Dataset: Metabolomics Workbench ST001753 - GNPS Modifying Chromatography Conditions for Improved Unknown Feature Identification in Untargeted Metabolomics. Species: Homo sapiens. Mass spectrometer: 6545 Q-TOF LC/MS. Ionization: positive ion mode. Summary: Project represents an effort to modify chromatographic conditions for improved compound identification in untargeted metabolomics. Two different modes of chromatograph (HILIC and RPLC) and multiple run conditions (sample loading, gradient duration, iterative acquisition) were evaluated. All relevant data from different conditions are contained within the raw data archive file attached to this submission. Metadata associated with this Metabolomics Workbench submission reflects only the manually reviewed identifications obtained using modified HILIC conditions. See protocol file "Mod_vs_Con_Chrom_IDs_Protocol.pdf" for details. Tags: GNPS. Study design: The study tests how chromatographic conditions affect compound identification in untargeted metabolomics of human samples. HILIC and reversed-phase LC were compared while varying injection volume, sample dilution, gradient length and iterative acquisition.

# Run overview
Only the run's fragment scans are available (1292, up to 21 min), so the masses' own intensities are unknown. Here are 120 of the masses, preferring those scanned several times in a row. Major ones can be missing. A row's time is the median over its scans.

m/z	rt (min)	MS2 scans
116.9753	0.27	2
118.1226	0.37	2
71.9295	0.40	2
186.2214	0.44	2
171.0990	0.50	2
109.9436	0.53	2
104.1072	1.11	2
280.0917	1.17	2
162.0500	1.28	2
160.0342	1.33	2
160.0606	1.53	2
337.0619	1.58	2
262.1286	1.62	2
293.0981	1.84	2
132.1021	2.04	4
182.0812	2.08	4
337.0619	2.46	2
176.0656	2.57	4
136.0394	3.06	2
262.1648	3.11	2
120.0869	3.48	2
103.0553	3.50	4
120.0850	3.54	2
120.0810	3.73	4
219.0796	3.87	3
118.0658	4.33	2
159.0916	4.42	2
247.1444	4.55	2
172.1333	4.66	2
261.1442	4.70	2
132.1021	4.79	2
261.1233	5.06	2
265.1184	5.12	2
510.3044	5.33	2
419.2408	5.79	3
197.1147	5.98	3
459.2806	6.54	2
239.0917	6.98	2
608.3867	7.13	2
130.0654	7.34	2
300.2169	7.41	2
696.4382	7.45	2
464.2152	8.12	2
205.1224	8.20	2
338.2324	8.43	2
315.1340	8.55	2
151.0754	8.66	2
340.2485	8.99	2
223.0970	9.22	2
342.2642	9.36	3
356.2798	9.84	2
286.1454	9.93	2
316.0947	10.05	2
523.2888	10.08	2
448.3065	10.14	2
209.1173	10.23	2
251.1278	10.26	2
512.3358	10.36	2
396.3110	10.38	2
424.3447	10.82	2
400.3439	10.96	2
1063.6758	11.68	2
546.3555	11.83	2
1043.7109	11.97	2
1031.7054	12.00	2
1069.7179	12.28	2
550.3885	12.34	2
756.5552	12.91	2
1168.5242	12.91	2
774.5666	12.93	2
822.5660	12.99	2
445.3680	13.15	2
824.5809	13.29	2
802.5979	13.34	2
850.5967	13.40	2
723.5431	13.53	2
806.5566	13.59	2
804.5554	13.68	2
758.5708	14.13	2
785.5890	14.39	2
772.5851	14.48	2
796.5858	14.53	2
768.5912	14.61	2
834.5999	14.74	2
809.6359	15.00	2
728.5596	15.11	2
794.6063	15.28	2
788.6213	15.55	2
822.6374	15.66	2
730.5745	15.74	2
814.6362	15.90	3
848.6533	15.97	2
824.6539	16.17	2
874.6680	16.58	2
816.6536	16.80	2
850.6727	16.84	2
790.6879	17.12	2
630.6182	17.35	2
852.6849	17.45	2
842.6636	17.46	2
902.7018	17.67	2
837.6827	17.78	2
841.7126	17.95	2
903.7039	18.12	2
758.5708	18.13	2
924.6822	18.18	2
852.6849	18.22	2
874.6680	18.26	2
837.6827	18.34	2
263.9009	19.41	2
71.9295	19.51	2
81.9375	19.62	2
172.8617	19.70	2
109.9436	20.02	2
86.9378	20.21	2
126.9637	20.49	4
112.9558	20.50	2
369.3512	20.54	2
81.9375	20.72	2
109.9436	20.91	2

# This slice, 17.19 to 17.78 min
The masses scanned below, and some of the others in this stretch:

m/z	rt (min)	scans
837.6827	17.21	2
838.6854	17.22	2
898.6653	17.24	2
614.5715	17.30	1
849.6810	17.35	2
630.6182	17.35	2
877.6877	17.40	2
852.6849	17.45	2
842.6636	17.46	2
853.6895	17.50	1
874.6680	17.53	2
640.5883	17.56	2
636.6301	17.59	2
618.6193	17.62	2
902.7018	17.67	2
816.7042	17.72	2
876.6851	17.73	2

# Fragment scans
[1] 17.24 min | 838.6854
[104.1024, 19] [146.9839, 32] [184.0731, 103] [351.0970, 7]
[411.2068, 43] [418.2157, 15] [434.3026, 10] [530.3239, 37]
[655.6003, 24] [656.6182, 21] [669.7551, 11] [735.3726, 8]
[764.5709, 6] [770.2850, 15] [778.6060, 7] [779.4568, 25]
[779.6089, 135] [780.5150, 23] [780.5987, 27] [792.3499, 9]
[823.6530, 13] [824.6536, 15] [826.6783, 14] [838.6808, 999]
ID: Composition C47H95N2NaO6P+; not identified further. The selected precursor is its M+1 isotope peak.

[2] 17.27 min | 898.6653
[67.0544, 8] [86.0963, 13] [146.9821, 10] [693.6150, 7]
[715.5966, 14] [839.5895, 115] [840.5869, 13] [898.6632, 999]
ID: Ion C52H94NNaO7P+, likely [M+Na]+ of C52H94NO7P; structure open. Class: Glycerophospholipids.
Peaks:
898.6632 = C52H94NNaO7P+ (precursor)
840.5869 = C48H84NNaO7P+
839.5895 = C49H85NaO7P+
146.9821 = C2H5NaO4P+
86.0963 = C5H12N+
67.0544 = C5H7+

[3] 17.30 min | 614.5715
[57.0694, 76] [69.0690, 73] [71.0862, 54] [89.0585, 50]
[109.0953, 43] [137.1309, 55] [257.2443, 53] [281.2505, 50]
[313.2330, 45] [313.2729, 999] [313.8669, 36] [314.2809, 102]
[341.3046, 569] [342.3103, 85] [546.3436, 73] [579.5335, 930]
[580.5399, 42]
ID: The fragments point to diacylglycerol: DG 16:0_18:0, C37H72O5, [M+NH4]+. The spectrum gives chain length, not branching or attachment site.
Peaks:
579.5335 = C37H71O4+
341.3046 = C21H41O3+
313.2729 = C19H37O3+
71.0862 = C5H11+
69.0690 = C5H9+
57.0694 = C4H9+

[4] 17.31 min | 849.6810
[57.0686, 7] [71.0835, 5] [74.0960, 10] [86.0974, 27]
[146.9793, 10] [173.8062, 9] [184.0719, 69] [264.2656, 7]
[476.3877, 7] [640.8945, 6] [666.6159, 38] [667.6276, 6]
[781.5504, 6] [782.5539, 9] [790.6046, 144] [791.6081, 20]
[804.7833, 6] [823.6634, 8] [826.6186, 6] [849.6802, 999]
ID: [M+Na]+ of SM 43:2;O2, C48H95N2O6P.
Peaks:
849.6802 = C48H95N2NaO6P+ (precursor)
790.6046 = C45H86NNaO6P+
476.3877 = C26H55NO4P+
264.2656 = C16H35NNa+
74.0960 = C4H12N+

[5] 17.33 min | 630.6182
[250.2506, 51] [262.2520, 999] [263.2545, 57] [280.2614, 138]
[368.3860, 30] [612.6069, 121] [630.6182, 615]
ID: Composition C42H80NO2+; not identified further.
Peaks:
630.6182 = C42H80NO2+ (precursor)
612.6069 = C42H78NO+
280.2614 = C18H34NO+
262.2520 = C18H32N+

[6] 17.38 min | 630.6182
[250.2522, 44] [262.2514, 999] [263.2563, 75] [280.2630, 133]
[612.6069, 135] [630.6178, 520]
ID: Tentatively the lipid Cer 42:2;O2 (C42H81NO3, [M+H-H2O]+).
Peaks:
630.6178 = C42H80NO2+ (precursor)
612.6069 = C42H78NO+
280.2630 = C18H34NO+
262.2514 = C18H32N+
250.2522 = C17H32N+

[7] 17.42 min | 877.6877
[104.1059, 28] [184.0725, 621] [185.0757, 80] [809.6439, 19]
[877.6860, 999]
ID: Best ion formula, uncertain: C52H95NO7P+. The selected precursor is its M+1 isotope peak.

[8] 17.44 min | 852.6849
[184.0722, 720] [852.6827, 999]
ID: Ion C50H95NO7P+, likely [M+H]+ of C50H94NO7P; structure open.
Peaks:
852.6827 = C50H95NO7P+ (precursor)
184.0722 = C5H15NO4P+

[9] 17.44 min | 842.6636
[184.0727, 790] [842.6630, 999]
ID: Ion C48H93NO8P+, likely [M+H]+ of C48H92NO8P; structure open. Class: Glycerophospholipids.
Peaks:
842.6630 = C48H93NO8P+ (precursor)
184.0727 = C5H15NO4P+

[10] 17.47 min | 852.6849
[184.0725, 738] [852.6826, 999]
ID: Ion C50H95NO7P+, likely [M+H]+ of C50H94NO7P; structure open.
Peaks:
852.6826 = C50H95NO7P+ (precursor)
184.0725 = C5H15NO4P+

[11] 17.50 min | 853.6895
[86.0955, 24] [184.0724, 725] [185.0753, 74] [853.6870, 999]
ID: Probably PC O-42:4, C50H94NO7P, as [M+H]+. The selected precursor is its M+1 isotope peak.

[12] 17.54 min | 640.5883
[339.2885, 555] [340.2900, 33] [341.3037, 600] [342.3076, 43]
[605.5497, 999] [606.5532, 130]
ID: DG 18:0_18:1, C39H74O5, [M+NH4]+; diacylglycerol by its class-specific fragments. Chain lengths come from the fragments; sn-positions and double-bond positions are open.
Peaks:
605.5497 = C39H73O4+
341.3037 = C21H41O3+
339.2885 = C21H39O3+

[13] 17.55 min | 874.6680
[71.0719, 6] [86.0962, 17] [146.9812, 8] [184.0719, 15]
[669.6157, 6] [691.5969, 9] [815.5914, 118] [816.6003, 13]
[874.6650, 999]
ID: Elutes with scan 8, and the two masses fit one molecule, C50H94NO7P, as [M+H]+ there and [M+Na]+ here. Probably PC O-42:4, C50H94NO7P, as [M+Na]+. This ion alone may not settle the call.
Peaks:
874.6650 = C50H94NNaO7P+ (precursor)
816.6003 = C47H86NaO7P+•
815.5914 = C47H85NaO7P+
184.0719 = C10H11NNaO+
146.9812 = C2H5NaO4P+
86.0962 = C5H12N+

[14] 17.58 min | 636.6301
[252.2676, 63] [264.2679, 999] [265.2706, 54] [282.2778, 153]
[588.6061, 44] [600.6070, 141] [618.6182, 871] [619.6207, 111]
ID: Level 3: Cer 18:1;O2/23:0 | C41H81NO3 | [M+H]+.
Peaks:
618.6182 = C41H80NO2+
600.6070 = C41H78NO+
588.6061 = C40H78NO+
282.2778 = C18H36NO+
264.2679 = C18H34N+
252.2676 = C17H34N+

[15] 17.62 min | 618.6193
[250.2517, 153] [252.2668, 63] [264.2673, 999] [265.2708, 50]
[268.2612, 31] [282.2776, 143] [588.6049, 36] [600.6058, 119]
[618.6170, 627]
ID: Comes out with scan 14, and together they fit one molecule, C41H81NO3, as [M+H]+ there and [M+H-H2O]+ here. The ion is then C41H80NO2+.
Peaks:
618.6170 = C41H80NO2+ (precursor)
600.6058 = C41H78NO+
282.2776 = C18H36NO+
264.2673 = C18H34N+
252.2668 = C17H34N+
250.2517 = C17H32N+

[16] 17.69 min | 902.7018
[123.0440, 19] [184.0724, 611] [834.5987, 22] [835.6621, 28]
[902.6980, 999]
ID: Probably PC O-46:7, C54H96NO7P, as [M+H]+.
Peaks:
902.6980 = C54H97NO7P+ (precursor)
184.0724 = C5H15NO4P+

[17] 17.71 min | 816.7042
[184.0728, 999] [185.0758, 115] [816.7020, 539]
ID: Probably SM 42:1;O2, C47H95N2O6P, as [M+H]+. The selected precursor is its M+1 isotope peak.

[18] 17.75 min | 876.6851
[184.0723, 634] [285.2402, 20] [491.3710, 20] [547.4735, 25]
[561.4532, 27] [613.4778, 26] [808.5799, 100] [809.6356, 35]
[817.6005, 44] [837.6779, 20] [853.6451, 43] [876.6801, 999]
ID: ether phosphatidylcholine; PC O-44:6; C52H94NO7P; [M+H]+. Sum composition; the individual chains are not resolved.
Peaks:
876.6801 = C52H95NO7P+ (precursor)
809.6356 = C48H90O7P+
184.0723 = C5H15NO4P+

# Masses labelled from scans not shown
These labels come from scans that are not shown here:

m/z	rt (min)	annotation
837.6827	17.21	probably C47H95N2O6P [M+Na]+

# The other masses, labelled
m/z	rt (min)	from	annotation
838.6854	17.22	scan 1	perhaps an isotope peak of C47H95N2NaO6P+
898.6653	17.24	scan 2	probably C52H94NO7P [M+Na]+
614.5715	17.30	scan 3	DG 16:0_18:0, C37H72O5 [M+NH4]+
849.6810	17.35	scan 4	SM 43:2;O2, C48H95N2O6P [M+Na]+
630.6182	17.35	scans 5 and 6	tentatively Cer 42:2;O2, C42H81NO3 [M+H-H2O]+
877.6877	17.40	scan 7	perhaps an isotope peak of C52H95NO7P+
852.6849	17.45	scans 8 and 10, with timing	probably [M+H]+ of the molecule that gives 874.6680 (likely PC O-42:4)
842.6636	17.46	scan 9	probably C48H92NO8P [M+H]+
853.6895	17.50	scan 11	perhaps an isotope peak of C50H95NO7P+
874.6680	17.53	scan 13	likely PC O-42:4, C50H94NO7P [M+Na]+
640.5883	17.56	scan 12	DG 18:0_18:1, C39H74O5 [M+NH4]+
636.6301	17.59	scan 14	Cer 18:1;O2/23:0, C41H81NO3 [M+H]+
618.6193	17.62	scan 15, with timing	probably [M+H-H2O]+ of the molecule that gives 636.6301 (Cer 18:1;O2/23:0)
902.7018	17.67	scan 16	likely PC O-46:7, C54H96NO7P [M+H]+
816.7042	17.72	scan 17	perhaps an isotope peak of C47H96N2O6P+
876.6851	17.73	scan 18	PC O-44:6, C52H94NO7P [M+H]+

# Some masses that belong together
- At 17.53 min, 2 masses probably come from one molecule, likely PC O-42:4 (C50H94NO7P): 874.6680 [M+Na]+ and 852.6849 [M+H]+.
- At 17.59 min, 2 masses probably come from one molecule, Cer 18:1;O2/23:0 (C41H81NO3): 636.6301 [M+H]+ and 618.6193 [M+H-H2O]+.